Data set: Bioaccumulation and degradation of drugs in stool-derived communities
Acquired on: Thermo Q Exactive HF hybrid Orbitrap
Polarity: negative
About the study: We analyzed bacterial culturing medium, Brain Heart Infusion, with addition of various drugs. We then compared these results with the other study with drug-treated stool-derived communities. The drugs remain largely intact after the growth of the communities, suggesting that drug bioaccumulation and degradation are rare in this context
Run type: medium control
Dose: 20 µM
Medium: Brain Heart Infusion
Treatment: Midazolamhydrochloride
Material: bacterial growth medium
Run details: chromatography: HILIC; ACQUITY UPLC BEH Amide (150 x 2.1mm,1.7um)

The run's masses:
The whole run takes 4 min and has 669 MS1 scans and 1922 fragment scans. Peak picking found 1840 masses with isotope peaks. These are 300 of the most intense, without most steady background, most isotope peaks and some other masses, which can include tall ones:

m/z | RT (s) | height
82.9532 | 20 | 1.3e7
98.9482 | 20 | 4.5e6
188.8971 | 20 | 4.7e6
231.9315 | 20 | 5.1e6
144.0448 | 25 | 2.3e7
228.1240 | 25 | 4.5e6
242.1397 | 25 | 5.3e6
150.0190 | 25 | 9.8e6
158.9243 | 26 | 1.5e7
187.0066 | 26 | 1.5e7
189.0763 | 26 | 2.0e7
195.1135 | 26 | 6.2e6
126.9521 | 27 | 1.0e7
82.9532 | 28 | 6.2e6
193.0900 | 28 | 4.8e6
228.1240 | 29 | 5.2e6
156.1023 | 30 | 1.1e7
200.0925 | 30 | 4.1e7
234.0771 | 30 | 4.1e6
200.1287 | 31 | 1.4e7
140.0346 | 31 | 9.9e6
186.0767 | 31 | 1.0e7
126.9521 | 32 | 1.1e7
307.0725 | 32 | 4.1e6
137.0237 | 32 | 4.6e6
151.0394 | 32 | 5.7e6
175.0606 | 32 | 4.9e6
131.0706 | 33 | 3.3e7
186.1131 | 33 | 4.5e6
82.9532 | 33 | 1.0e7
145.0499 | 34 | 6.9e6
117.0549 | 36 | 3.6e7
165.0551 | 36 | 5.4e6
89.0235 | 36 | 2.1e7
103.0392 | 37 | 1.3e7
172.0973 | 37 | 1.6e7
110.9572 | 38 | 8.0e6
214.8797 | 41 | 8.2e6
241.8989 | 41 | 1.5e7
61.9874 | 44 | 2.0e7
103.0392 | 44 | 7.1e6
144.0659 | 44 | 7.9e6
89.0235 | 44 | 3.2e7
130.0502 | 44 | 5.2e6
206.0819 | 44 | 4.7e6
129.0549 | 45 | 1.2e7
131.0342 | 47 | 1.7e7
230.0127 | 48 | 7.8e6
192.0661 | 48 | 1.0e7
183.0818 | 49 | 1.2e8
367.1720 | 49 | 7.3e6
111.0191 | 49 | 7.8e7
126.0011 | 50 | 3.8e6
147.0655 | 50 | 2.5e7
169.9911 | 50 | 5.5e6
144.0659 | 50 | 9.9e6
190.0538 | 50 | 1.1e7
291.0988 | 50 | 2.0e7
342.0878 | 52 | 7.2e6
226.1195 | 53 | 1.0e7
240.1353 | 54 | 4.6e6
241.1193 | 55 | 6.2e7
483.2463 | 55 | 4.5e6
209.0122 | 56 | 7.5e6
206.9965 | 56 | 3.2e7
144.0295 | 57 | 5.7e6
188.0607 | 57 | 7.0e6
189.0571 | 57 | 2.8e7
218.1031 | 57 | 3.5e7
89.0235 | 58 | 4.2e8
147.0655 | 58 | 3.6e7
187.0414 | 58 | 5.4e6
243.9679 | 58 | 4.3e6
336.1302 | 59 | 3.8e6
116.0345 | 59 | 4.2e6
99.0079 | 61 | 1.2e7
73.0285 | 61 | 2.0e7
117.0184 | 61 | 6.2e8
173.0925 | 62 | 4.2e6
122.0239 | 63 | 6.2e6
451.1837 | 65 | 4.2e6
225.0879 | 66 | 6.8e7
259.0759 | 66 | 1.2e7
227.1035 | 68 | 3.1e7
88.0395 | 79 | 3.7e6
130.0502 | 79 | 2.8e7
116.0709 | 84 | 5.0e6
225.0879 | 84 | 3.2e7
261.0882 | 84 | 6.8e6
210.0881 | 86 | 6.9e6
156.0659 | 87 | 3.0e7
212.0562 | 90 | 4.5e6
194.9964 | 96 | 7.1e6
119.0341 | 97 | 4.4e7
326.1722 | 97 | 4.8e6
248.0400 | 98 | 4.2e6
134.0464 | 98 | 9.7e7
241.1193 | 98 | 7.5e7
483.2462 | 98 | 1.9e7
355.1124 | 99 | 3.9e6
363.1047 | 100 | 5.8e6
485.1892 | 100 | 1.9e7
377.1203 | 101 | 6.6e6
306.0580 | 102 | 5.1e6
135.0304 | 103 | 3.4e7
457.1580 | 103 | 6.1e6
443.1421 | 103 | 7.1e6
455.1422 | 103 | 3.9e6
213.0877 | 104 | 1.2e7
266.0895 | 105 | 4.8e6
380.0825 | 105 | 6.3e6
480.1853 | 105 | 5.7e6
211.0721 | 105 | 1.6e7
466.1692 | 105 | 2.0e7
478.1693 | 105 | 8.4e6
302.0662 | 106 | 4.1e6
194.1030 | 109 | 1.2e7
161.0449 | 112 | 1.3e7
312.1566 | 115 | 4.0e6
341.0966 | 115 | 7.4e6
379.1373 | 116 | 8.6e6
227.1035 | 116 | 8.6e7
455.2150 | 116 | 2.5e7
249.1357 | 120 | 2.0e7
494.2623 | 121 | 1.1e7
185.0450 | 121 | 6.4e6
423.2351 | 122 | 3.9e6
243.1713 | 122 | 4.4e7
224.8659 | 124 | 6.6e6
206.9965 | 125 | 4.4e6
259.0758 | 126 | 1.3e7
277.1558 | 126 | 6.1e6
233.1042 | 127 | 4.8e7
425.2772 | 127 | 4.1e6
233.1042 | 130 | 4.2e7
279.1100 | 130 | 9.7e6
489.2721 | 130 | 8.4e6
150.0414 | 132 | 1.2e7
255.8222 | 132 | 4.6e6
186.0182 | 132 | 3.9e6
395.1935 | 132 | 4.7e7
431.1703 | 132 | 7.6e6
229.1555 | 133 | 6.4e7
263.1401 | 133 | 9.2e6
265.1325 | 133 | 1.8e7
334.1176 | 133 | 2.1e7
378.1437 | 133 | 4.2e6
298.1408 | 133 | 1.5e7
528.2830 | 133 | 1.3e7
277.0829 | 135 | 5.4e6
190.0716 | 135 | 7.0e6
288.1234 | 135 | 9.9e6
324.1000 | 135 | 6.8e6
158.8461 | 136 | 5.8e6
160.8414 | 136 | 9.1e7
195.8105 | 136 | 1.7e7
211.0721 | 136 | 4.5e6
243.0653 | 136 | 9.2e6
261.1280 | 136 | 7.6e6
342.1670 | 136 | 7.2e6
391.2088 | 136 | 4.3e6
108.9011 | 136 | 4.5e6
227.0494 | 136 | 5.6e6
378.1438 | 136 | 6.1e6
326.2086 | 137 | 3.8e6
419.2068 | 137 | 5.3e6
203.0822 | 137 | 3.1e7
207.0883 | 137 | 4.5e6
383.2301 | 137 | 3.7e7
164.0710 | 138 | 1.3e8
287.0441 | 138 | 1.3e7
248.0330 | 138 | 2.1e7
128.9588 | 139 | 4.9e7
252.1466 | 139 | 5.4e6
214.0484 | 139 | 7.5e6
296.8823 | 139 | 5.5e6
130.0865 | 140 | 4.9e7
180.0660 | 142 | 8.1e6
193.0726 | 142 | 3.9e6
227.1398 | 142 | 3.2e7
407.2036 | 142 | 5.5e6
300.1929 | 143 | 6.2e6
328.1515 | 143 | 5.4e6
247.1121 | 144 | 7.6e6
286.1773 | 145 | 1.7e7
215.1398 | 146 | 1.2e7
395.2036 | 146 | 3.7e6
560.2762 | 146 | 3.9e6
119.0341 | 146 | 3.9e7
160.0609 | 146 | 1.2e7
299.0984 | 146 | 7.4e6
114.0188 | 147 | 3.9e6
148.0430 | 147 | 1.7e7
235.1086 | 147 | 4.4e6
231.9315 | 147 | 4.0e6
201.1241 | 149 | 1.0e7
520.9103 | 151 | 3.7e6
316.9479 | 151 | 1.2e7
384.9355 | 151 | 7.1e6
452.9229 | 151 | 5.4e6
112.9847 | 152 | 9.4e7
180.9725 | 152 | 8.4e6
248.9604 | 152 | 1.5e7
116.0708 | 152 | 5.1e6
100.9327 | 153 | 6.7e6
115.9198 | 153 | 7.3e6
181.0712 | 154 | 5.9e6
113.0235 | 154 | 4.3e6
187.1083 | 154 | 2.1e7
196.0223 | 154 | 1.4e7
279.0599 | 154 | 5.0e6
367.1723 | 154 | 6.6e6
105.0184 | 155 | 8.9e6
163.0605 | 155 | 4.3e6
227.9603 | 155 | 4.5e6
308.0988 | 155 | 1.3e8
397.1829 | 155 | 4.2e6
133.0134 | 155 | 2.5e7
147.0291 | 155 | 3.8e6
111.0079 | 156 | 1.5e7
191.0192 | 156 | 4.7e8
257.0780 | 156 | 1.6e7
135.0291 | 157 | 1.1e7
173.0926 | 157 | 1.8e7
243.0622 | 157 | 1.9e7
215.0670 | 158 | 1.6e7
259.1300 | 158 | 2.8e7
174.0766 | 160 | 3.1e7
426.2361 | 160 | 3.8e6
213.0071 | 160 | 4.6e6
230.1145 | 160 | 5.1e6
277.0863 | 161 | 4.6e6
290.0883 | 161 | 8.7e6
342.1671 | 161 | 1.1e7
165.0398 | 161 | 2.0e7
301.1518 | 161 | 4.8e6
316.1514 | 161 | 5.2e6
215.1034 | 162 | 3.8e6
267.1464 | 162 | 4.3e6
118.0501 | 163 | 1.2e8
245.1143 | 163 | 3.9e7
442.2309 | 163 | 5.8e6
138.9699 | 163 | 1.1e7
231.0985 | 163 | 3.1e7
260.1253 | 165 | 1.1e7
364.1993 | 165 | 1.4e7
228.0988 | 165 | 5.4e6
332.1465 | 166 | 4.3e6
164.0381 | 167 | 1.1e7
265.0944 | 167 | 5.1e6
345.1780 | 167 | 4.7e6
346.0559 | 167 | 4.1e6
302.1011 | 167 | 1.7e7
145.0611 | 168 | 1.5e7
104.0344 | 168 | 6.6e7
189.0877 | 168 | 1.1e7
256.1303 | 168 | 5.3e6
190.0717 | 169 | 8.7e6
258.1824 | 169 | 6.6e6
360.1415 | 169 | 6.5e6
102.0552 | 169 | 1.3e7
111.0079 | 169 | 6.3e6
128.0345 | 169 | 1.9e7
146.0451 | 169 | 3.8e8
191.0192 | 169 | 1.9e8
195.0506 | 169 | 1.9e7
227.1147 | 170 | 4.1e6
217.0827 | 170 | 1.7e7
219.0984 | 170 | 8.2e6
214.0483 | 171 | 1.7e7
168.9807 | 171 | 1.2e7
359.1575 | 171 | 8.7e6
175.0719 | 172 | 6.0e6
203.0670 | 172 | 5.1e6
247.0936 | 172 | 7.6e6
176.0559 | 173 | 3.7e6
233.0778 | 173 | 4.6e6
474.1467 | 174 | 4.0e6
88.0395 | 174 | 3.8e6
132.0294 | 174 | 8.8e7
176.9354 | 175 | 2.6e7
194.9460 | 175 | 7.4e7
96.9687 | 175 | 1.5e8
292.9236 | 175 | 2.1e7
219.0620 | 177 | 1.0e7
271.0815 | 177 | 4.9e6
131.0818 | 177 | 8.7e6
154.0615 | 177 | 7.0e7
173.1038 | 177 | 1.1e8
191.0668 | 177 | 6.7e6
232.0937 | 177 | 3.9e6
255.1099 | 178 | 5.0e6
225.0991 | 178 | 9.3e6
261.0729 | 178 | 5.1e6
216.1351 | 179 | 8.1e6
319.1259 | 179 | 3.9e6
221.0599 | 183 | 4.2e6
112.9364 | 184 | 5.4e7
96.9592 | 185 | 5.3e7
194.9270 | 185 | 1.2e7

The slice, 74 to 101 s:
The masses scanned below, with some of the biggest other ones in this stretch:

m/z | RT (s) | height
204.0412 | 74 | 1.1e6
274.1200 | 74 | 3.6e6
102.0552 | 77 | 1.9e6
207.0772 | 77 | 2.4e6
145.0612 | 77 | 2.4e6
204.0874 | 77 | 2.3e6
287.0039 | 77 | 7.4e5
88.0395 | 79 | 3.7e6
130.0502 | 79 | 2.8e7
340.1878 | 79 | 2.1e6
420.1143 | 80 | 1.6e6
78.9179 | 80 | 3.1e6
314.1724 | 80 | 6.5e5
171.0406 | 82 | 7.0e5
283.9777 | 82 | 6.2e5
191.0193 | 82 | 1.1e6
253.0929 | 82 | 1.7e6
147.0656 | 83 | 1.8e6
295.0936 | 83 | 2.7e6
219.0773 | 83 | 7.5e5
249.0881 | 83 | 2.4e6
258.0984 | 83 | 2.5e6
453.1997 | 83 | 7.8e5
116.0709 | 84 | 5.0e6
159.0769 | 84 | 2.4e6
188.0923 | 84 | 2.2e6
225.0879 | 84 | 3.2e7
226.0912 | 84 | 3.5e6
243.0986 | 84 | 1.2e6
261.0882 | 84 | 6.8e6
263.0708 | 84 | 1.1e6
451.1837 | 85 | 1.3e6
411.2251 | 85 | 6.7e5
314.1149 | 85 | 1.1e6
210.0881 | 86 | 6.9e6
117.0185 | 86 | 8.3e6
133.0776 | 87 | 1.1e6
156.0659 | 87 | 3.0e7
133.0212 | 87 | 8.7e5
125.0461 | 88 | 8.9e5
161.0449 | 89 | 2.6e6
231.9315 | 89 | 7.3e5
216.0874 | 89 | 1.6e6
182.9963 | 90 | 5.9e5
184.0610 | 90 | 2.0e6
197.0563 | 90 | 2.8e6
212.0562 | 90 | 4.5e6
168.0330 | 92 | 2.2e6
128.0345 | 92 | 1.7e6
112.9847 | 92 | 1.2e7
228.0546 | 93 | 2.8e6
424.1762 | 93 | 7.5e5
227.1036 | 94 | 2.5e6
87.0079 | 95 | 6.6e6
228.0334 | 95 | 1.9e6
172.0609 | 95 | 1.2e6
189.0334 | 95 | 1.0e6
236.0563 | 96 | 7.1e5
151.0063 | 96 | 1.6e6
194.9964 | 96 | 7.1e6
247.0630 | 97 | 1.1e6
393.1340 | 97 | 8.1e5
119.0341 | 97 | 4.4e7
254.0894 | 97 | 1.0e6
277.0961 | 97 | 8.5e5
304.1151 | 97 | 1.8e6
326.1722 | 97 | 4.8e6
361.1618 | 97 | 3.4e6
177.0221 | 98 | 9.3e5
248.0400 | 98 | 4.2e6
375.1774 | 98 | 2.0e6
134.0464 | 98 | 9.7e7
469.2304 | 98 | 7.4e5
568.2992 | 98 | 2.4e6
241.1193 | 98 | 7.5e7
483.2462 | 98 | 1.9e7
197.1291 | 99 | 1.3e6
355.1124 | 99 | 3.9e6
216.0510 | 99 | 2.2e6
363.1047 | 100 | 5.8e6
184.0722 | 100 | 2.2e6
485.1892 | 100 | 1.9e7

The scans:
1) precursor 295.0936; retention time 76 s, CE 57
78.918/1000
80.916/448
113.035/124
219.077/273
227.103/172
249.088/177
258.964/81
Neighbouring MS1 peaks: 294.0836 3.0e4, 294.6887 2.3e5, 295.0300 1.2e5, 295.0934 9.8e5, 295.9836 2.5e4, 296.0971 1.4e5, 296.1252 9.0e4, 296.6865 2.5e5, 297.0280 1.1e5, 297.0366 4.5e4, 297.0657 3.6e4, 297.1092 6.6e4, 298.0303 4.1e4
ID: Tentative composition C13H15N2O6-.

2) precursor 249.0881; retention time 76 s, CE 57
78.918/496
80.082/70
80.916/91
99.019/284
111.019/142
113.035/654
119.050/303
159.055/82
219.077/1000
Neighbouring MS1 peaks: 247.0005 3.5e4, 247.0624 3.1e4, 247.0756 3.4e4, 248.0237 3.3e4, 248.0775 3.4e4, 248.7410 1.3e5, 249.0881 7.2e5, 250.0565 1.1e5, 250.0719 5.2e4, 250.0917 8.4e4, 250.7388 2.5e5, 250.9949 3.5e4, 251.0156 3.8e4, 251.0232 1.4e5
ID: Elutes with scan 1, whose fragments include this mass, so it may be a piece broken off in the ion source. Going by this scan only: [M-H]- of C12H14N2O4; probably Cyclo-(D-seryl-tyrosyl), O=C1NC(Cc2ccc(O)cc2)C(=O)NC1CO or a near isomer. Estimated probability 0.75. Likely class: Carboxylic acids and derivatives.
Fragment ions: m/z 99.019 C3H3N2O2-; m/z 111.019 C4H3N2O2-; m/z 113.035 C4H5N2O2-; m/z 119.050 C8H7O-; m/z 159.055 C9H7N2O-; m/z 219.077 C11H11N2O3-

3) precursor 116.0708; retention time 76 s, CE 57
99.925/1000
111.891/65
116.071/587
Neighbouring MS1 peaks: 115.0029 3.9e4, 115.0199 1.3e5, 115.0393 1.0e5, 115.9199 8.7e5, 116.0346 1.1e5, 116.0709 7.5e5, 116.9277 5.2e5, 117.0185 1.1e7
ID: Composition C5H10NO2-; not identified further. This scan alone may not settle the call. The spectrum may be mixed.

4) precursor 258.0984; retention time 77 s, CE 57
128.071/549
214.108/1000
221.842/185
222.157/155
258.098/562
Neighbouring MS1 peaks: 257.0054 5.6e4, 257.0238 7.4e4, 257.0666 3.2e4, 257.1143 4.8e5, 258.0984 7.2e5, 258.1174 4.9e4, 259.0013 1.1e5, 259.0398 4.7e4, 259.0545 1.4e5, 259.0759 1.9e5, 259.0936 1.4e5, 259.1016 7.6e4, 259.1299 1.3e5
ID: Tentative composition C11H16NO6-. Estimated probability 0.52.
Possible structures for C11H17NO6 [M-H]- (probability): 2-(oxane-2-carbonylamino)pentanedioic acid, O=C(O)CCC(NC(=O)C1CCCCO1)C(=O)O: 0.05; O=C(O)CCC(C(=O)O)N1CCCCC1C(=O)O (in silico): 0.04; 2-[(2-methyloxolane-2-carbonyl)amino]pentanedioic acid, CC1(C(=O)NC(CCC(=O)O)C(=O)O)CCCO1: 0.04; other: 0.87
Fragment ions: m/z 128.071 C6H10NO2-; m/z 214.108 C10H16NO4-; m/z 258.098 C11H16NO6- (precursor)

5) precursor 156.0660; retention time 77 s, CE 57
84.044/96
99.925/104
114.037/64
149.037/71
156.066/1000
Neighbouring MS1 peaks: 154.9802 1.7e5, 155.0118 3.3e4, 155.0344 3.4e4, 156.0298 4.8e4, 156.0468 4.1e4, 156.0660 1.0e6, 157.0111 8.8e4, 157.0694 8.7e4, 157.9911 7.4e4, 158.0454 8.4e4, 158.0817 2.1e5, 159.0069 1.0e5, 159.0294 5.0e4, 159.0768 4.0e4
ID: Tentative composition C7H10NO3-. This scan alone may not settle the call.

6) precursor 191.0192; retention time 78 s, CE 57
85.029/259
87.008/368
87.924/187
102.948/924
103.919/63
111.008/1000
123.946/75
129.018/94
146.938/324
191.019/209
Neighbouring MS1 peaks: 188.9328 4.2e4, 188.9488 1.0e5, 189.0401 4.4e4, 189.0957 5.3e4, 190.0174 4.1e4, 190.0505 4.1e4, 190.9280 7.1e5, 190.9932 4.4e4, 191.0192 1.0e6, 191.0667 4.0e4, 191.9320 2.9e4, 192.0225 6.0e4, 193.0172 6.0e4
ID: Likely Citric acid, O=C(O)CC(O)(CC(=O)O)C(=O)O (C6H8O7, [M-H]-). Estimated probability 0.87.
Possible structures for C6H8O7 [M-H]- (probability): Citric acid, O=C(O)CC(O)(CC(=O)O)C(=O)O: 0.87; other: 0.13
Fragment ions: m/z 85.029 C4H5O2-; m/z 87.008 C3H3O3-; m/z 111.008 C5H3O3-; m/z 129.018 C5H5O4-; m/z 191.019 C6H7O7- (precursor)

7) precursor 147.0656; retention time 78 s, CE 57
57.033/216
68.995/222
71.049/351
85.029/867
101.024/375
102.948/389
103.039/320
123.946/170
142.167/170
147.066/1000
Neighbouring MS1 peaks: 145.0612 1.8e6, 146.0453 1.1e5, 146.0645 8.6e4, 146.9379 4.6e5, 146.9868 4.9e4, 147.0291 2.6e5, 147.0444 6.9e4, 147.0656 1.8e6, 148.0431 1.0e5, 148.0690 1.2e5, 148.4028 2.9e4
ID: Tentative composition C6H11O4-. Estimated probability 0.88.
Fragment ions: m/z 57.033 C3H5O-; m/z 71.049 C4H7O-; m/z 85.029 C4H5O2-; m/z 101.024 C4H5O3-; m/z 103.039 C4H7O3-; m/z 147.066 C6H11O4- (precursor)

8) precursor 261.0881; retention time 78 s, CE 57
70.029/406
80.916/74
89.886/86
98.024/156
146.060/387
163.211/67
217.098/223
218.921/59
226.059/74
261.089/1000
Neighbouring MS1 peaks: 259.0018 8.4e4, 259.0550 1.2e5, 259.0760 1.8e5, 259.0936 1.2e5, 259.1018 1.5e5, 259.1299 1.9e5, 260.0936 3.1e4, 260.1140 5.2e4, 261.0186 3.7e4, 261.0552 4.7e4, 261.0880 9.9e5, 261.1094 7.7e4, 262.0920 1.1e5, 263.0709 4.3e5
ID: [M-H]- of C13H14N2O4; a weak lead is O=C(O)CC1NC(=O)C(Cc2ccccc2)NC1=O or something close to it. Estimated probability 0.63. Likely class: Carboxylic acids and derivatives.
Fragment ions: m/z 70.029 C3H4NO-; m/z 98.024 C4H4NO2-; m/z 146.060 C9H8NO-; m/z 217.098 C12H13N2O2-; m/z 261.089 C13H13N2O4- (precursor)

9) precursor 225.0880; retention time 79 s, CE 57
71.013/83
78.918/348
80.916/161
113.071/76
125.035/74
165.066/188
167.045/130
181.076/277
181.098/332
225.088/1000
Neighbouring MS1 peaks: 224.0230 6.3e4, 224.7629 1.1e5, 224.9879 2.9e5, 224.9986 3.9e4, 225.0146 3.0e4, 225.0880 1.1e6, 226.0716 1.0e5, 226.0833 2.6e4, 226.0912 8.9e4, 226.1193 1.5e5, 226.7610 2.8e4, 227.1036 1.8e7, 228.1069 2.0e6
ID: Composition C10H13N2O4-; not identified further. Estimated probability 1.00.
Fragment ions: m/z 71.013 C3H3O2-; m/z 113.071 C5H9N2O-; m/z 125.035 C5H5N2O2-; m/z 165.066 C8H9N2O2-; m/z 167.045 C7H7N2O3-; m/z 181.098 C9H13N2O2-; m/z 225.088 C10H13N2O4- (precursor)

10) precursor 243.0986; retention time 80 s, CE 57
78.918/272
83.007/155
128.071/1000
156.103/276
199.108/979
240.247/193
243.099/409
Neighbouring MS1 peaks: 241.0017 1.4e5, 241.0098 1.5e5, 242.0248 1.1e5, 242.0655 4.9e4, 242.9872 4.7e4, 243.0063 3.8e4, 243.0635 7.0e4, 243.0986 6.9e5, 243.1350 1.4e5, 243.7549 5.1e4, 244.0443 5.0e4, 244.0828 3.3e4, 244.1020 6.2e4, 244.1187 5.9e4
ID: Tentative composition C10H15N2O5-. Estimated probability 0.74. Likely class: Carboxylic acids and derivatives.
Fragment ions: m/z 128.071 C6H10NO2-; m/z 156.103 C8H14NO2-; m/z 199.108 C9H15N2O3-; m/z 243.099 C10H15N2O5- (precursor)

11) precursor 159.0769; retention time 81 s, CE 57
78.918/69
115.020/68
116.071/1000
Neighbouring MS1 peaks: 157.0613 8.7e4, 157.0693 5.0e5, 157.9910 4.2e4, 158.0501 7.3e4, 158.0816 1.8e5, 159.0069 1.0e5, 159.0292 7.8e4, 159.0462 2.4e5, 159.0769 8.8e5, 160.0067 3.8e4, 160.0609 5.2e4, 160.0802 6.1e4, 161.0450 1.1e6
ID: Likely formula C6H12N2O3 ([M-H]-, ion C6H11N2O3-). This scan alone may not settle the call. Estimated probability 0.79.
Possible structures for C6H12N2O3 [M-H]- (probability): N-carbamoyl-valine, CC(C)C(NC(N)=O)C(=O)O: 0.26; other: 0.74
Fragment ions: m/z 116.071 C5H10NO2-

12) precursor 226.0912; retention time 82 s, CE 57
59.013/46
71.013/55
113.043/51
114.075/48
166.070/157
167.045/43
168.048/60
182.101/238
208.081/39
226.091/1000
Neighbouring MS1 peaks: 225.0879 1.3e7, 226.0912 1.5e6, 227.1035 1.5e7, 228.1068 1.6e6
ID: Tentative composition C10H13N2O4-. What was isolated is the M+1 isotope of that ion.

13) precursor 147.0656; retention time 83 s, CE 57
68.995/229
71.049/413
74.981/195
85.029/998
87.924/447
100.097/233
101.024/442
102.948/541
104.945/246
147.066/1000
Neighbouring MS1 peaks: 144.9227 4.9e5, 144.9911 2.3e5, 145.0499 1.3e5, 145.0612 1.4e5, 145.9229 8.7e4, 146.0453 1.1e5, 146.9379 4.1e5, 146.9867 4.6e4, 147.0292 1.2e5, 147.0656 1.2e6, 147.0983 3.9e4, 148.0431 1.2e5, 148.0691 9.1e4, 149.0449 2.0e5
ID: Composition C6H11O4-; not identified further. This scan alone may not settle the call.

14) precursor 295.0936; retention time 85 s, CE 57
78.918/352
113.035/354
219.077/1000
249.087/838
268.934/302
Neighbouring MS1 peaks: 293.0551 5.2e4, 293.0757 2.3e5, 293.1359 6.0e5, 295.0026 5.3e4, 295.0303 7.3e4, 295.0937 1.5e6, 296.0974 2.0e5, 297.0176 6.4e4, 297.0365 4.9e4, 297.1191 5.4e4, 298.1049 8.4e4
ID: Elutes with scan 2, and together they fit one molecule, C12H14N2O4, as [M-H]- there and [M+HCOO]- here. The ion is then C13H15N2O6-.
Fragment ions: m/z 113.035 C4H5N2O2-; m/z 219.077 C11H11N2O3-; m/z 249.087 C12H13N2O4-

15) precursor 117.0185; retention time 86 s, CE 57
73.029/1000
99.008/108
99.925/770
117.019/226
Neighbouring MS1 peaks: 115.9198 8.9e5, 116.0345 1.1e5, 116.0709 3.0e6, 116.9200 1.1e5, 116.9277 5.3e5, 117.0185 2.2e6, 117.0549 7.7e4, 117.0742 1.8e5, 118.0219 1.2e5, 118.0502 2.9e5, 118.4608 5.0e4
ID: Likely Succinic acid, O=C(O)CCC(=O)O (C4H6O4, [M-H]-). Estimated probability 0.75.
Possible structures for C4H6O4 [M-H]- (probability): Succinic acid, O=C(O)CCC(=O)O: 0.75; other: 0.25
Fragment ions: m/z 73.029 C3H5O2-; m/z 99.008 C4H3O3-; m/z 117.019 C4H5O4- (precursor)

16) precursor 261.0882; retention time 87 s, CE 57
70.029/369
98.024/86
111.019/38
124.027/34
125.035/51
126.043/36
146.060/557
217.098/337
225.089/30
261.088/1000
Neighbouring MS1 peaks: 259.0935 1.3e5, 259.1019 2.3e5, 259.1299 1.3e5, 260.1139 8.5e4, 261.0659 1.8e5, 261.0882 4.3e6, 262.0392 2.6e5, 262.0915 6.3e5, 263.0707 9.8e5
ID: [M-H]- of C13H14N2O4; a weak lead is O=C(O)CC1NC(=O)C(Cc2ccccc2)NC1=O or something close to it. Estimated probability 0.67.
Fragment ions: m/z 70.029 C3H4NO-; m/z 98.024 C4H4NO2-; m/z 111.019 C4H3N2O2-; m/z 125.035 C5H5N2O2-; m/z 146.060 C9H8NO-; m/z 217.098 C12H13N2O2-; m/z 261.088 C13H13N2O4- (precursor)

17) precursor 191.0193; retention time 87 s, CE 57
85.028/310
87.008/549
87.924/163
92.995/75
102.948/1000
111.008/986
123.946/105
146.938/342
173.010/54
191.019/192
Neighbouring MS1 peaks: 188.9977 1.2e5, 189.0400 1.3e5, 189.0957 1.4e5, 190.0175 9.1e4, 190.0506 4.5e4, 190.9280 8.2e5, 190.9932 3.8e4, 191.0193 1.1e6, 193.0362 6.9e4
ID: Likely Citric acid, O=C(O)CC(O)(CC(=O)O)C(=O)O (C6H8O7, [M-H]-). Estimated probability 0.87.
Possible structures for C6H8O7 [M-H]- (probability): Citric acid, O=C(O)CC(O)(CC(=O)O)C(=O)O: 0.87; other: 0.13
Fragment ions: m/z 85.028 C4H5O2-; m/z 87.008 C3H3O3-; m/z 111.008 C5H3O3-; m/z 191.019 C6H7O7- (precursor)

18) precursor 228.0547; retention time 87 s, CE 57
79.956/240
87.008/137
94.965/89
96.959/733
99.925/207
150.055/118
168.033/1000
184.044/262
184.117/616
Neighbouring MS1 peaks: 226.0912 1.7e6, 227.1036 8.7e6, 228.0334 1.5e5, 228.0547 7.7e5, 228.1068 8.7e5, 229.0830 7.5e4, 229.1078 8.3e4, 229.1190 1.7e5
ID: Likely formula C4H11NO4S ([M+CH3COO]-, ion C6H14NO6S-). Estimated probability 0.72. The spectrum may be mixed.
Possible structures for C4H11NO4S [M+CH3COO]- (probability): [2-(dimethylamino)ethoxy]sulfonic acid, CN(C)CCOS(=O)(=O)O: 0.10; (2-amino-2-methylpropyl) hydrogen sulfate, CC(C)(N)COS(=O)(=O)O: 0.04; 2-(ethylamino)ethyl hydrogen sulfate, CCNCCOS(=O)(=O)O: 0.03; other: 0.83
Fragment ions: m/z 87.008 C3H3O3-; m/z 96.959 HO4S-; m/z 168.033 C4H10NO4S-

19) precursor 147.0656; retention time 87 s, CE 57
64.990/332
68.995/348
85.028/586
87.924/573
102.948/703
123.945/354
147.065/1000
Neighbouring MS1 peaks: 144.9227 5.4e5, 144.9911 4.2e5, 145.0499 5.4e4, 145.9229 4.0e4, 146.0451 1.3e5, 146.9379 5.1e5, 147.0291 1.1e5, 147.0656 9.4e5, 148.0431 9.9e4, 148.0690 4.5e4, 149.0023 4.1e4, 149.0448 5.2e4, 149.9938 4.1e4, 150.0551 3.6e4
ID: Composition C6H11O4-; not identified further. This scan alone may not settle the call. Some main peaks are unassigned, so the spectrum may be mixed.

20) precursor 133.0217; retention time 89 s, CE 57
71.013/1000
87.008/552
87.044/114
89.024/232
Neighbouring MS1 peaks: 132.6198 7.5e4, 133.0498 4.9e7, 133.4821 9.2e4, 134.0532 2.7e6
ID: Unassigned. The spectrum may be mixed.

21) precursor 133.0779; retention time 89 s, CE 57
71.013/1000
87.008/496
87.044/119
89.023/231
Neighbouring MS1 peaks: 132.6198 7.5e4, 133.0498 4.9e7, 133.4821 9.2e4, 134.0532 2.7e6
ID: Unassigned. The spectrum may be mixed.

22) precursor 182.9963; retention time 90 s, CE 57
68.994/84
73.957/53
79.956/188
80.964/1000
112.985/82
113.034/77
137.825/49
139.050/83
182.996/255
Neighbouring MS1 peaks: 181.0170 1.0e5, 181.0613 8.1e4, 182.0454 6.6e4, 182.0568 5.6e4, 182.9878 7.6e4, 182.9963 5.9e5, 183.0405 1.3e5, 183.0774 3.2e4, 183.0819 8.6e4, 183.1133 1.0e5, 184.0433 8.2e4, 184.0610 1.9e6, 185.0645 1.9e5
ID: Likely formula C4H8O6S ([M-H]-, ion C4H7O6S-). Estimated probability 0.95.
Possible structures for C4H8O6S [M-H]- (probability): 2-hydroxy-4-sulfobutanoic acid, O=C(O)C(O)CCS(=O)(=O)O: 0.17; other: 0.83
Fragment ions: m/z 80.964 HO3S-; m/z 182.996 C4H7O6S- (precursor)

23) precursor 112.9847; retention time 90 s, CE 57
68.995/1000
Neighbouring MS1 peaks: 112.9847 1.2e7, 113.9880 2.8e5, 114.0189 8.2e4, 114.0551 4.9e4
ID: Likely Trifluoroacetic acid, O=C(O)C(F)(F)F (C2HF3O2, [M-H]-). This scan alone may not settle the call. Estimated probability 0.77.
Possible structures for C2HF3O2 [M-H]- (probability): Trifluoroacetic acid, O=C(O)C(F)(F)F: 0.77; other: 0.23
Fragment ions: m/z 68.995 CF3-

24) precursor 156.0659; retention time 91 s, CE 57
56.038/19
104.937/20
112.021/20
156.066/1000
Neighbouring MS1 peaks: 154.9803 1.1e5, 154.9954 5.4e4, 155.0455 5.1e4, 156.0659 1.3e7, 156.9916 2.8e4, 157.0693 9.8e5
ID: Tentative composition C7H10NO3-. This scan alone may not settle the call.

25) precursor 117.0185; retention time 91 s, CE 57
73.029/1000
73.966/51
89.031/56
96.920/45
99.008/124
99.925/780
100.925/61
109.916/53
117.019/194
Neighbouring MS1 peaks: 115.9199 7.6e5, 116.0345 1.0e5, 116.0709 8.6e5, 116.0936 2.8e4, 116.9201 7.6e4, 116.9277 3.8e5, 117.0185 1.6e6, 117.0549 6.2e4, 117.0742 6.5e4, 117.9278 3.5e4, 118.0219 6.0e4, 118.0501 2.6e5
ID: Likely Succinic acid, O=C(O)CCC(=O)O (C4H6O4, [M-H]-). Estimated probability 0.75.
Possible structures for C4H6O4 [M-H]- (probability): Succinic acid, O=C(O)CCC(=O)O: 0.75; other: 0.25
Fragment ions: m/z 73.029 C3H5O2-; m/z 99.008 C4H3O3-; m/z 117.019 C4H5O4- (precursor)

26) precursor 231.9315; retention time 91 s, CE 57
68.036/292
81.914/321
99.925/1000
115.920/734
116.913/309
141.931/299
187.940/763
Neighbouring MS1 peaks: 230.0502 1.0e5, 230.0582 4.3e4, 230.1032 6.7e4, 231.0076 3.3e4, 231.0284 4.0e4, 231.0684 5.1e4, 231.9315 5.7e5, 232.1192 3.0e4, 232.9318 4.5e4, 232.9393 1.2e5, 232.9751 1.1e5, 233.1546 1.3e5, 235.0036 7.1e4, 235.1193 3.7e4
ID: Likely inorganic or metal-containing ion. Estimated probability 0.65.

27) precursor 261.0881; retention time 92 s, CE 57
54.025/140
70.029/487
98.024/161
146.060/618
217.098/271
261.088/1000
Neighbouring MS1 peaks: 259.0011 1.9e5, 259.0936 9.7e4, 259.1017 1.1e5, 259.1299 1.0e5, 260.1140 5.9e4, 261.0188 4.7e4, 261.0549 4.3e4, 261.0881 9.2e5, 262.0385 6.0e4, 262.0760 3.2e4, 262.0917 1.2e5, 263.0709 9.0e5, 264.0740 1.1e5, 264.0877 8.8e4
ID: [M-H]- of C13H14N2O4; a weak lead is O=C(O)CC1NC(=O)C(Cc2ccccc2)NC1=O or something close to it. Estimated probability 0.66.
Fragment ions: m/z 70.029 C3H4NO-; m/z 98.024 C4H4NO2-; m/z 146.060 C9H8NO-; m/z 217.098 C12H13N2O2-; m/z 261.088 C13H13N2O4- (precursor)

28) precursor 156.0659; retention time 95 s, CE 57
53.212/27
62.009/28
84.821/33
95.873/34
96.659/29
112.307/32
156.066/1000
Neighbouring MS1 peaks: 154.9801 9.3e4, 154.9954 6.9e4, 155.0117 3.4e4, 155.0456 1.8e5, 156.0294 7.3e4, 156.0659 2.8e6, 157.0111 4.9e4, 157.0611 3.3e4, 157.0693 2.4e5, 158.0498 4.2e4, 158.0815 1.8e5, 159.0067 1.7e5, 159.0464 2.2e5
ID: Tentative composition C7H10NO3-. This scan alone may not settle the call.

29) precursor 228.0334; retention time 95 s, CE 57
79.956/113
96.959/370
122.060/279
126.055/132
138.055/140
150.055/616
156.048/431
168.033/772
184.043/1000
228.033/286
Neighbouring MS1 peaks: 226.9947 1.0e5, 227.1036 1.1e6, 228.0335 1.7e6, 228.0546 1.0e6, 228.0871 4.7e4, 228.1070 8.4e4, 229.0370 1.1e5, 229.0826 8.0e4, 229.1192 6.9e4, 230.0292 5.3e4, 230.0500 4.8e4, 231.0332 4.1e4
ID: Likely formula C9H11NO4S ([M-H]-, ion C9H10NO4S-). Estimated probability 0.74.
Fragment ions: m/z 96.959 HO4S-; m/z 122.060 C7H8NO-; m/z 126.055 C6H8NO2-; m/z 138.055 C7H8NO2-; m/z 150.055 C8H8NO2-; m/z 156.048 C7H10NOS-; m/z 184.043 C8H10NO2S-; m/z 228.033 C9H10NO4S- (precursor)

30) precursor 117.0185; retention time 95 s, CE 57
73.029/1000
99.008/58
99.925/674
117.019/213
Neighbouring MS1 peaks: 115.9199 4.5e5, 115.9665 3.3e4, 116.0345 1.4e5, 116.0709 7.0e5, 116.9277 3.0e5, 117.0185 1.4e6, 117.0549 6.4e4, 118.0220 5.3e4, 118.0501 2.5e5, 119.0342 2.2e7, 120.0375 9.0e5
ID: Likely Succinic acid, O=C(O)CCC(=O)O (C4H6O4, [M-H]-). Estimated probability 0.75.
Possible structures for C4H6O4 [M-H]- (probability): Succinic acid, O=C(O)CCC(=O)O: 0.75; other: 0.25
Fragment ions: m/z 73.029 C3H5O2-; m/z 99.008 C4H3O3-; m/z 117.019 C4H5O4- (precursor)

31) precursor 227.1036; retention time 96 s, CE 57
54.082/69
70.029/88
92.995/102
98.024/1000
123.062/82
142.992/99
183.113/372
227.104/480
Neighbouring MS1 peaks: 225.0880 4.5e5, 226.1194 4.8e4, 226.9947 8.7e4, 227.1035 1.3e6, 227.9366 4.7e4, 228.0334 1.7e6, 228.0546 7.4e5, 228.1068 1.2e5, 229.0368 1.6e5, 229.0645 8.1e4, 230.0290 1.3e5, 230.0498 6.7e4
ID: Likely formula C10H16N2O4 ([M-H]-, ion C10H15N2O4-). Estimated probability 0.99.
Fragment ions: m/z 70.029 C3H4NO-; m/z 98.024 C4H4NO2-; m/z 183.113 C9H15N2O2-; m/z 227.104 C10H15N2O4- (precursor)

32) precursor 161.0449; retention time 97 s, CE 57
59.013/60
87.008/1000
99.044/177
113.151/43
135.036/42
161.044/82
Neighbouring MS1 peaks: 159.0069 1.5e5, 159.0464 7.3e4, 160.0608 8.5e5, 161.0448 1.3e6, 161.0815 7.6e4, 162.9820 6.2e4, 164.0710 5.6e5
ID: Composition C6H9O5-; not identified further. Estimated probability 1.00.
Fragment ions: m/z 59.013 C2H3O2-; m/z 87.008 C3H3O3-; m/z 99.044 C5H7O2-; m/z 161.044 C6H9O5- (precursor)

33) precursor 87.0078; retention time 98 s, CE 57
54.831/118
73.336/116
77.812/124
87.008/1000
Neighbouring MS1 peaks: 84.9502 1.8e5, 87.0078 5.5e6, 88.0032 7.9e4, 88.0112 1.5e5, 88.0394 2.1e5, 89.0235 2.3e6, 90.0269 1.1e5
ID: Tentative composition C3H3O3-. Possibly formed in the source.

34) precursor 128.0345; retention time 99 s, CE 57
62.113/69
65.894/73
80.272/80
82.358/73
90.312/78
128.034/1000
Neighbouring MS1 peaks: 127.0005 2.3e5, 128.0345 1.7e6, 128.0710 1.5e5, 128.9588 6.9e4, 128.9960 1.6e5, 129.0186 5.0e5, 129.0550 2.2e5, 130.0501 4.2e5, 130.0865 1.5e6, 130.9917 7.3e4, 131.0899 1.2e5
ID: Tentative composition C5H6NO3-. This scan alone may not settle the call.

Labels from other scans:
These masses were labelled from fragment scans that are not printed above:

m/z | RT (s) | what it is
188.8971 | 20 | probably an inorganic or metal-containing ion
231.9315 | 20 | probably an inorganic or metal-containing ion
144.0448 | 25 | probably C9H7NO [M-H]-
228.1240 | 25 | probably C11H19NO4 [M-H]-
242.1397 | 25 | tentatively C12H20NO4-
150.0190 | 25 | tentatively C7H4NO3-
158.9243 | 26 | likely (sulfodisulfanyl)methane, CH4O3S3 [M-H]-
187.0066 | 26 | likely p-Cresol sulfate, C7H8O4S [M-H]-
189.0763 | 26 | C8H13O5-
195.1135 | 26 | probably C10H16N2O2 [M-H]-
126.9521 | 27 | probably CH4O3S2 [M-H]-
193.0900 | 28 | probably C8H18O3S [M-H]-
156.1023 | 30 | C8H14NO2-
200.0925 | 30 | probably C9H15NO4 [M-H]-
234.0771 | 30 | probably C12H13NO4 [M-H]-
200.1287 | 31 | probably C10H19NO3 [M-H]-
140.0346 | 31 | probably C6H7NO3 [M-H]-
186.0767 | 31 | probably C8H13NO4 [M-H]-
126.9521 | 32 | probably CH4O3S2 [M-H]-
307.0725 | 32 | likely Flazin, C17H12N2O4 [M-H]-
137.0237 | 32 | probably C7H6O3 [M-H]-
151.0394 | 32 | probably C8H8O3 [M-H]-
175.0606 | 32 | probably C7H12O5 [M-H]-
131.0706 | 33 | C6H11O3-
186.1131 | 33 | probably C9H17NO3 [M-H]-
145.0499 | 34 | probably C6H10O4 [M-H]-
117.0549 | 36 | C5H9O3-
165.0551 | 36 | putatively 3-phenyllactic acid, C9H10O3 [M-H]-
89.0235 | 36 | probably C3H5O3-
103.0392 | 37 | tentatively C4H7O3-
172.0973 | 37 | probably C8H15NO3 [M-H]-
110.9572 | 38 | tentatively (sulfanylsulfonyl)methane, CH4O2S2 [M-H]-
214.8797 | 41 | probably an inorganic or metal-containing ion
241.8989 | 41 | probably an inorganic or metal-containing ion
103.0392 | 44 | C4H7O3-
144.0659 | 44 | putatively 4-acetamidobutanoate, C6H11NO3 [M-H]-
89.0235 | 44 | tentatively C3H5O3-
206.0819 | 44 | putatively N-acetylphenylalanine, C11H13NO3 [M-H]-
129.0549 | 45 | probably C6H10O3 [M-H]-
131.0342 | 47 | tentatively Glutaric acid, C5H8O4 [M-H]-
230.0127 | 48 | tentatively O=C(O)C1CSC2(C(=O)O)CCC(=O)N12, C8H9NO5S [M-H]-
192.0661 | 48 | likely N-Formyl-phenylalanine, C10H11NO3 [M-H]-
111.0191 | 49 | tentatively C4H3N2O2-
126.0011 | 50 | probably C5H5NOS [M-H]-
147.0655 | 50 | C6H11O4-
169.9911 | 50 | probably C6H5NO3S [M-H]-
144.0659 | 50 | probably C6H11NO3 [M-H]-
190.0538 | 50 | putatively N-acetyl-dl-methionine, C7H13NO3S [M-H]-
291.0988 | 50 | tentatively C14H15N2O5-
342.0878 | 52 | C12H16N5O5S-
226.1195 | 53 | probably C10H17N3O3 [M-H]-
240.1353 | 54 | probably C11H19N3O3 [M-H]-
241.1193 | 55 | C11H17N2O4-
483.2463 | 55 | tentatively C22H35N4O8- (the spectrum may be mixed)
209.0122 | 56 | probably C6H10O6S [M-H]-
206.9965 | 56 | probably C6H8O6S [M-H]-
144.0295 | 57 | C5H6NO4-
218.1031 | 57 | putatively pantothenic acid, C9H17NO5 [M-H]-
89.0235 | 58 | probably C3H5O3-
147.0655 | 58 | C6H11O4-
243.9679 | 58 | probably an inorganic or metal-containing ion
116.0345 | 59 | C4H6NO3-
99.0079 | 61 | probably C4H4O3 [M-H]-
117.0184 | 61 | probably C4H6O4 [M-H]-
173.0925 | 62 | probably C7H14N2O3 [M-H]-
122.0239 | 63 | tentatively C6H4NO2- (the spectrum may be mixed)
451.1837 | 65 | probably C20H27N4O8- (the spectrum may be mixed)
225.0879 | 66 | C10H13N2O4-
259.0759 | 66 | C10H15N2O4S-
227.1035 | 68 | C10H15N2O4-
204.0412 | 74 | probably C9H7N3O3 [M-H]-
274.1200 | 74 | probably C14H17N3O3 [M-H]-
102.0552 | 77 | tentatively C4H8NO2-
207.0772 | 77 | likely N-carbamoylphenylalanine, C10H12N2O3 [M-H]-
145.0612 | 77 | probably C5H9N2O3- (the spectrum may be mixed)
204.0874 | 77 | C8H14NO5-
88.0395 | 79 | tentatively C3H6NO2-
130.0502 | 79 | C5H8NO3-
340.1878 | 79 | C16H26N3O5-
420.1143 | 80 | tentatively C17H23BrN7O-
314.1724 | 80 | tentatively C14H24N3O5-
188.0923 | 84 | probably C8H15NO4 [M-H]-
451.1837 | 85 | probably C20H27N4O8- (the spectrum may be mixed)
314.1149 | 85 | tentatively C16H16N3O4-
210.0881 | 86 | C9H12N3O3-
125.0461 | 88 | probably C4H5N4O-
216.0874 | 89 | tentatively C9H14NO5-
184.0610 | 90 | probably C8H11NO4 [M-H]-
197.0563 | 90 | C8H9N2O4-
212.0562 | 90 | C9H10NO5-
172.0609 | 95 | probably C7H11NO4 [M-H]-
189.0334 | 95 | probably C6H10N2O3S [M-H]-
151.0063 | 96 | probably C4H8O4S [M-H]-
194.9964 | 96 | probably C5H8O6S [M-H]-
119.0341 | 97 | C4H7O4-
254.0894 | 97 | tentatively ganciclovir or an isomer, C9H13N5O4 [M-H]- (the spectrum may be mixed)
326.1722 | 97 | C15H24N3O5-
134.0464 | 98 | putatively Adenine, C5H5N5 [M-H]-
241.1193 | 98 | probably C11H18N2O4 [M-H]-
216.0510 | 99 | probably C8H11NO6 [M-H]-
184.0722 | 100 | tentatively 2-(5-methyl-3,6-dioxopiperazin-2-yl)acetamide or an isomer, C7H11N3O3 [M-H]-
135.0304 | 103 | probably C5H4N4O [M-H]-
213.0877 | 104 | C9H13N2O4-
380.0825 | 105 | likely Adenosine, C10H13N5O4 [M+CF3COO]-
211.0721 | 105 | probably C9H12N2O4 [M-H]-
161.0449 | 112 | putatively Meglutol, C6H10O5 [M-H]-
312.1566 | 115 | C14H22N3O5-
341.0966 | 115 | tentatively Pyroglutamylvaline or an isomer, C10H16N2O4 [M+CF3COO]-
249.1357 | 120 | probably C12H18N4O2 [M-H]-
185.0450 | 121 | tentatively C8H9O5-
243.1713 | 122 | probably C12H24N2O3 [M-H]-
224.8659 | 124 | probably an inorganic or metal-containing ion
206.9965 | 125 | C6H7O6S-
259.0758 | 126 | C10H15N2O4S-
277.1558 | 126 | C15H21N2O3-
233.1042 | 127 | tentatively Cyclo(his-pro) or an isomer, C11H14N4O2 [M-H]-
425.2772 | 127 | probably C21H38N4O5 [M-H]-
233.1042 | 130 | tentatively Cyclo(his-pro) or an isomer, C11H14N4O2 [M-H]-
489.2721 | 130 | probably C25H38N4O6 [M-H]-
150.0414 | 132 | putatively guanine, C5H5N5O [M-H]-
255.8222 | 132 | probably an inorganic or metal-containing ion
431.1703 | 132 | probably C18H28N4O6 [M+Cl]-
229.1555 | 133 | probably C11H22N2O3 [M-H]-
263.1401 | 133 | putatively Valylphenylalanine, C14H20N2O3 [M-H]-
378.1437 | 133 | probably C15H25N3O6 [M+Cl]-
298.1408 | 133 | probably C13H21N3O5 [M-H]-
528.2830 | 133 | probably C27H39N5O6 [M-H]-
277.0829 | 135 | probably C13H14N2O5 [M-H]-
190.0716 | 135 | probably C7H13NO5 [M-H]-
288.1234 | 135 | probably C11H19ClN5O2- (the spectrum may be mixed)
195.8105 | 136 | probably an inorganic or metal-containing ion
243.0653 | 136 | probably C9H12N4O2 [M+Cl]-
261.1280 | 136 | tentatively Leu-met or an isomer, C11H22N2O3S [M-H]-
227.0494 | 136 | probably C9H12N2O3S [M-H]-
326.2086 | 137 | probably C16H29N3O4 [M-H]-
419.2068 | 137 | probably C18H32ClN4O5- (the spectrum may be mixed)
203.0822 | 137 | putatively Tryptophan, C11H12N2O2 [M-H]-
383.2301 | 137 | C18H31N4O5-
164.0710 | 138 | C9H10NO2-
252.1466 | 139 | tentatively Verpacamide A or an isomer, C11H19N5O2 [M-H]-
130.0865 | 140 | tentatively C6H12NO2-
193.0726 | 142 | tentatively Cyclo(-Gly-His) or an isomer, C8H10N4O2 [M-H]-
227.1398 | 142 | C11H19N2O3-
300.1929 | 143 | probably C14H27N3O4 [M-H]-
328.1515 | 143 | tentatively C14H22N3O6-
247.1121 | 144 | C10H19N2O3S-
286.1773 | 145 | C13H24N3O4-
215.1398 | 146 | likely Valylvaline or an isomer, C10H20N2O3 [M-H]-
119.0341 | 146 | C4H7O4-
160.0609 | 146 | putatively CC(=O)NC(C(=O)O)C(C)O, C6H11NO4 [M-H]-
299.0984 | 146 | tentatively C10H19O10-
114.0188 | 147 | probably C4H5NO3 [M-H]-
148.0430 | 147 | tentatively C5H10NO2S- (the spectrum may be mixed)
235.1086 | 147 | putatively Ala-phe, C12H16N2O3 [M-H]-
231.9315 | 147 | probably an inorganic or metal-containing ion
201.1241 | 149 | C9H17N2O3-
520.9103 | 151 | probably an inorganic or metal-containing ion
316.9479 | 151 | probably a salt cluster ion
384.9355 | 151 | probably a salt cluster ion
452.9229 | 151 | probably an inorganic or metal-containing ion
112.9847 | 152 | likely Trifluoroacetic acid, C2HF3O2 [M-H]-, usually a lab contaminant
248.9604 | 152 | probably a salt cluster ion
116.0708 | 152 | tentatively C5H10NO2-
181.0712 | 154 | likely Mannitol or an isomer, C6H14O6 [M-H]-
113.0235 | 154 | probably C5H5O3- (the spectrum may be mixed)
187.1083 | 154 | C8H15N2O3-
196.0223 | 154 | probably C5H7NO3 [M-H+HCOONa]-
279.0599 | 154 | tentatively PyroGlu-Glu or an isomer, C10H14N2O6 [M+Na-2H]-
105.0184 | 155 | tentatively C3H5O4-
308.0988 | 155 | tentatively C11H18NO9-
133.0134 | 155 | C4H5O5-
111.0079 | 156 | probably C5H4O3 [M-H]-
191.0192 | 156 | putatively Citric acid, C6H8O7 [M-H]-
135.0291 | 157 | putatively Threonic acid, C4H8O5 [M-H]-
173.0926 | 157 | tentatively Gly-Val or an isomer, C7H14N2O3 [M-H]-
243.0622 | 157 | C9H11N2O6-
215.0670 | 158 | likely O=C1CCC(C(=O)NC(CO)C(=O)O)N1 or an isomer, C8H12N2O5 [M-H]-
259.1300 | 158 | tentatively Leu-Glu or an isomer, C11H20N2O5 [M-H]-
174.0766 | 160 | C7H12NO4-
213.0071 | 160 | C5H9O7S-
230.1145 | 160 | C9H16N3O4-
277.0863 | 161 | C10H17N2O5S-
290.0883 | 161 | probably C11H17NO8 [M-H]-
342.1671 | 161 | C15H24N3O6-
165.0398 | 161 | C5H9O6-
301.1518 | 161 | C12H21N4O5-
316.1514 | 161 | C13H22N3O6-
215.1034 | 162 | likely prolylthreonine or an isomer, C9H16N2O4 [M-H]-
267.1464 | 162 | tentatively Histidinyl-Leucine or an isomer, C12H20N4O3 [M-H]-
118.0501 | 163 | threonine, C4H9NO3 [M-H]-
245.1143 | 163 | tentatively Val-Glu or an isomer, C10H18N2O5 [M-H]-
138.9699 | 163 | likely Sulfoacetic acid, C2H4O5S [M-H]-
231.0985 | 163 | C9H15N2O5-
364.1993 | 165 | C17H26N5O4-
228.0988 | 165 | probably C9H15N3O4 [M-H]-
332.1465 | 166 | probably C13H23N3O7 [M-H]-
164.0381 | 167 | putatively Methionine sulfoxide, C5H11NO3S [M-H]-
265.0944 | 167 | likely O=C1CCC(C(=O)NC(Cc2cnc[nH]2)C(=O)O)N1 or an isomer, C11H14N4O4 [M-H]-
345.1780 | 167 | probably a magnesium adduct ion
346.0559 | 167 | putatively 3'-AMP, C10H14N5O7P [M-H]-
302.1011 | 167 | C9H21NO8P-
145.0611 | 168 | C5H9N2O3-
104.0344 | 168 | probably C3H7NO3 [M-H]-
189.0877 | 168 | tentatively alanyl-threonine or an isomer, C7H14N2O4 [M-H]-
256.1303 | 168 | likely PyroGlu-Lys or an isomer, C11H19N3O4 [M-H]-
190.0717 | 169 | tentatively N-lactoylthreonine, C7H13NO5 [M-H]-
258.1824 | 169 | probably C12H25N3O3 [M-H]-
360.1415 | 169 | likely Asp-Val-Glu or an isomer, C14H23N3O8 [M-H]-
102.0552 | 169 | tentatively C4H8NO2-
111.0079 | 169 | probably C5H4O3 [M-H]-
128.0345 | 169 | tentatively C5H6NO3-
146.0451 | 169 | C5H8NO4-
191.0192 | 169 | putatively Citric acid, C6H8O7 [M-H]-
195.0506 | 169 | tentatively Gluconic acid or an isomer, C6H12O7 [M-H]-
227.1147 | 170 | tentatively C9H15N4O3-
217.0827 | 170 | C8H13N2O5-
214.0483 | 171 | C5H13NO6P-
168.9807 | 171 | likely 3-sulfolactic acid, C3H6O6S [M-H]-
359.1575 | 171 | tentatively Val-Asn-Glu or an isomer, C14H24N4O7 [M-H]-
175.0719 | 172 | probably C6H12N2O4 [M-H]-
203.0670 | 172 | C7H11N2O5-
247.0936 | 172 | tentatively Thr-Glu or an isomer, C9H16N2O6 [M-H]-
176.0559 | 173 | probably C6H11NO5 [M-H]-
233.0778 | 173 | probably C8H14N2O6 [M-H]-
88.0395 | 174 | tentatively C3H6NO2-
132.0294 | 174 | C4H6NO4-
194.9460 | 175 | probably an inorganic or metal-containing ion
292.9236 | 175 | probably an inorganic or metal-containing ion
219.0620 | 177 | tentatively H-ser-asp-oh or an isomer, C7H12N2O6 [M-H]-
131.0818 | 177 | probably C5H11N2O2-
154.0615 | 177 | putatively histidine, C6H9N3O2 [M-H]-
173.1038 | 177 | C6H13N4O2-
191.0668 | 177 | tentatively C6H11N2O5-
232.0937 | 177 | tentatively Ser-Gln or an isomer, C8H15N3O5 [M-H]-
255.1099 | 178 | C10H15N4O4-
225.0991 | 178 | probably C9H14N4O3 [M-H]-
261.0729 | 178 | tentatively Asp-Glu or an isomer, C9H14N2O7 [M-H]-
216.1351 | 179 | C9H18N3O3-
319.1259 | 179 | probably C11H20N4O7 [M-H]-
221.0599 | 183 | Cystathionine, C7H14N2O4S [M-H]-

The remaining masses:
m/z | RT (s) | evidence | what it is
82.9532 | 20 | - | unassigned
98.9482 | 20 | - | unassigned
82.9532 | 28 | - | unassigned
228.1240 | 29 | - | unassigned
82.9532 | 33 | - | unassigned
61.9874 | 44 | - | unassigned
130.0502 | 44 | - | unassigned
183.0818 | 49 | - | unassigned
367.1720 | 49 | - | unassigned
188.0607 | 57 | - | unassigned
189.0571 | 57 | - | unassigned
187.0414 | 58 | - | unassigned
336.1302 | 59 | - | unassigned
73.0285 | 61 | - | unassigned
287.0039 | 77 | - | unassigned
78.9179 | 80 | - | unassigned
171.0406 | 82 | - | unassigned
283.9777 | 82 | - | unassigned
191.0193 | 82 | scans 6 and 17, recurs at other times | likely Citric acid, C6H8O7 [M-H]- (perhaps background, or a peak's tail)
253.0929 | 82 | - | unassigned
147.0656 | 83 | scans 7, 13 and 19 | tentatively C6H11O4-
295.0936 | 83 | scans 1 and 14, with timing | probably [M+HCOO]- of the molecule that gives 249.0881 (likely Cyclo-(D-seryl-tyrosyl) or an isomer)
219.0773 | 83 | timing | probably an in-source fragment of the molecule that gives 249.0881 (likely Cyclo-(D-seryl-tyrosyl) or an isomer)
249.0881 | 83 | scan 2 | likely Cyclo-(D-seryl-tyrosyl) or an isomer, C12H14N2O4 [M-H]-
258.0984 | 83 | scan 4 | tentatively C11H16NO6-
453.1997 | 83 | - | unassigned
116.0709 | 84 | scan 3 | probably C5H10NO2- (the spectrum may be mixed)
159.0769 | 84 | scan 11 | probably C6H12N2O3 [M-H]-
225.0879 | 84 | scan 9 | C10H13N2O4-
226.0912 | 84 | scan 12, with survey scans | probably an isotope peak of 225.0879
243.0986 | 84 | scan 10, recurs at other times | tentatively C10H15N2O5- (perhaps background, or a peak's tail)
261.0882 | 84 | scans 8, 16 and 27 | tentatively O=C(O)CC1NC(=O)C(Cc2ccccc2)NC1=O or an isomer, C13H14N2O4 [M-H]-
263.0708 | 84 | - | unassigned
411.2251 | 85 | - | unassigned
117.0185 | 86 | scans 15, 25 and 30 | likely Succinic acid, C4H6O4 [M-H]-
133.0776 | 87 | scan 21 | unassigned
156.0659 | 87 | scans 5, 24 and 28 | tentatively C7H10NO3-
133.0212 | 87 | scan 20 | unassigned
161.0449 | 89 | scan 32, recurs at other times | C6H9O5- (perhaps background, or a peak's tail)
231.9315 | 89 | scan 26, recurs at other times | probably an inorganic or metal-containing ion (perhaps background, or a peak's tail)
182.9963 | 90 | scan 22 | probably C4H8O6S [M-H]-
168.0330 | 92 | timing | probably [M-H]- of the molecule that gives 228.0546 (C4H11NO4S)
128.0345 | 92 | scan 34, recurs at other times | tentatively C5H6NO3- (perhaps background, or a peak's tail)
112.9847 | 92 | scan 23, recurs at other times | likely Trifluoroacetic acid, C2HF3O2 [M-H]-, usually a lab contaminant (perhaps background, or a peak's tail)
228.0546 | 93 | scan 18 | probably C4H11NO4S [M+CH3COO]- (the spectrum may be mixed)
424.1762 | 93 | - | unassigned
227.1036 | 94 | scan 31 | probably C10H16N2O4 [M-H]-
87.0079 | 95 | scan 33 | tentatively C3H3O3-
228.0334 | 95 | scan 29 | probably C9H11NO4S [M-H]-
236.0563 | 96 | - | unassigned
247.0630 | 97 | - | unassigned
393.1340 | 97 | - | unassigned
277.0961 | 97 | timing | probably [M+Cl]- of the molecule that gives 241.1193 (C11H18N2O4)
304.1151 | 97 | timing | probably [M+NO3]- of the molecule that gives 241.1193 (C11H18N2O4)
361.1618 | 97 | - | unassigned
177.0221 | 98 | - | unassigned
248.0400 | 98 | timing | probably [M+CF3COO]- of the molecule that gives 134.0464 (putatively Adenine)
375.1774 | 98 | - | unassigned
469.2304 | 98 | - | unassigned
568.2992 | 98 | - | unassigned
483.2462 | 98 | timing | probably [2M-H]- of the molecule that gives 241.1193 (C11H18N2O4)
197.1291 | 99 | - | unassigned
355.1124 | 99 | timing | probably [M+CF3COO]- of the molecule that gives 241.1193 (C11H18N2O4)
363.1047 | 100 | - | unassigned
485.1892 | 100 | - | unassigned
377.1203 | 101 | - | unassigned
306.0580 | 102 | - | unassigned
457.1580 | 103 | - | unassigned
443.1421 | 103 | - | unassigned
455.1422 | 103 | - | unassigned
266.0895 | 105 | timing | probably [M-H]- of the molecule that gives 380.0825 (likely Adenosine)
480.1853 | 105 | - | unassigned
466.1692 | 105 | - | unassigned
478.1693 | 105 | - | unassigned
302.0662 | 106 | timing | probably [M+Cl]- of the molecule that gives 380.0825 (likely Adenosine)
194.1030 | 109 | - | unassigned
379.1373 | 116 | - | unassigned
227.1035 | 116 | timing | probably [M-H]- of the molecule that gives 341.0966 (tentatively Pyroglutamylvaline or an isomer)
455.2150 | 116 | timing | probably [2M-H]- of the molecule that gives 341.0966 (tentatively Pyroglutamylvaline or an isomer)
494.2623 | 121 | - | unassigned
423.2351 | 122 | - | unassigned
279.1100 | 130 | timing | probably [M+HCOO]- of the molecule that gives 233.1042 (tentatively Cyclo(his-pro) or an isomer)
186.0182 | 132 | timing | probably [M+Cl]- of the molecule that gives 150.0414 (putatively guanine)
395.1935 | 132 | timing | probably [M-H]- of the molecule that gives 431.1703 (C18H28N4O6)
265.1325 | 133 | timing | probably [M+Cl]- of the molecule that gives 229.1555 (C11H22N2O3)
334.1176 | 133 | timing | probably [M+Cl]- of the molecule that gives 298.1408 (C13H21N3O5)
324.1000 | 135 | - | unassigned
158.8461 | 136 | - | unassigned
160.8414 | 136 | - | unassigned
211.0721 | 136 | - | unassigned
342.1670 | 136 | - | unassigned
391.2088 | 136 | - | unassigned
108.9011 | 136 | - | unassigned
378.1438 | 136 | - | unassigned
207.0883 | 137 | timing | probably [M-H]- of the molecule that gives 243.0653 (C9H12N4O2)
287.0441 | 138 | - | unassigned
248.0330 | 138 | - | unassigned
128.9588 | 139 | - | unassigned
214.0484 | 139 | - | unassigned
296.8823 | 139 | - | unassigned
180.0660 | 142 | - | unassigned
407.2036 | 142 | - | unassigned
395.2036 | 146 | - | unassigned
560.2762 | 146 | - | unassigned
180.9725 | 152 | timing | probably [M-H+HCOONa]- of the molecule that gives 112.9847 (likely Trifluoroacetic acid), usually a lab contaminant
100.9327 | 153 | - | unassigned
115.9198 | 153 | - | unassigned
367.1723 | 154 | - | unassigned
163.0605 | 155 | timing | probably [M-H-H2O]- of the molecule that gives 181.0712 (likely Mannitol or an isomer)
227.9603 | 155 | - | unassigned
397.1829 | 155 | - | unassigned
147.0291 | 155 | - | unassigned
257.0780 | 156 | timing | probably [M-H]- of the molecule that gives 279.0599 (tentatively PyroGlu-Glu or an isomer)
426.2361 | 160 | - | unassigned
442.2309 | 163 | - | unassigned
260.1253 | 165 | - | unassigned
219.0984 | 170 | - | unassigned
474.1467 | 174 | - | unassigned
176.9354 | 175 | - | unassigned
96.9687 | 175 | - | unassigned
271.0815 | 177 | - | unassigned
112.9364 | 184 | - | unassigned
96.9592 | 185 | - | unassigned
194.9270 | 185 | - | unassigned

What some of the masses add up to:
- At 83 s, 3 masses probably come from one molecule, likely Cyclo-(D-seryl-tyrosyl) or an isomer (C12H14N2O4): 249.0881 [M-H]-, 295.0936 [M+HCOO]- and 219.0773 fragment.
- At 93 s, 2 masses probably come from one molecule, C4H11NO4S: 228.0546 [M+CH3COO]- and 168.0330 [M-H]-.
- At 98 s, 2 masses probably come from one molecule, putatively Adenine (C5H5N5): 134.0464 [M-H]- and 248.0400 [M+CF3COO]-.
- At 98 s, 5 masses probably come from one molecule, C11H18N2O4: 241.1193 [M-H]-, 277.0961 [M+Cl]-, 304.1151 [M+NO3]-, 355.1124 [M+CF3COO]- and 483.2462 [2M-H]-.
- At 105 s, 3 masses probably come from one molecule, likely Adenosine (C10H13N5O4): 380.0825 [M+CF3COO]-, 266.0895 [M-H]- and 302.0662 [M+Cl]-.
- At 115 s, 3 masses probably come from one molecule, tentatively Pyroglutamylvaline or an isomer (C10H16N2O4): 341.0966 [M+CF3COO]-, 227.1035 [M-H]- and 455.2150 [2M-H]-.
- At 130 s, 2 masses probably come from one molecule, tentatively Cyclo(his-pro) or an isomer (C11H14N4O2): 233.1042 [M-H]- and 279.1100 [M+HCOO]-.
- At 132 s, 2 masses probably come from one molecule, putatively guanine (C5H5N5O): 150.0414 [M-H]- and 186.0182 [M+Cl]-.
- At 132 s, 2 masses probably come from one molecule, C18H28N4O6: 431.1703 [M+Cl]- and 395.1935 [M-H]-.
- At 133 s, 2 masses probably come from one molecule, C11H22N2O3: 229.1555 [M-H]- and 265.1325 [M+Cl]-.
- At 133 s, 2 masses probably come from one molecule, C13H21N3O5: 298.1408 [M-H]- and 334.1176 [M+Cl]-.
- At 136 s, 2 masses probably come from one molecule, C9H12N4O2: 243.0653 [M+Cl]- and 207.0883 [M-H]-.
- At 152 s, 2 masses probably come from one molecule, likely Trifluoroacetic acid (C2HF3O2), usually a lab contaminant: 112.9847 [M-H]- and 180.9725 [M-H+HCOONa]-.
- At 154 s, 2 masses probably come from one molecule, likely Mannitol or an isomer (C6H14O6): 181.0712 [M-H]- and 163.0605 [M-H-H2O]-.
- At 154 s, 2 masses probably come from one molecule, tentatively PyroGlu-Glu or an isomer (C10H14N2O6): 279.0599 [M+Na-2H]- and 257.0780 [M-H]-.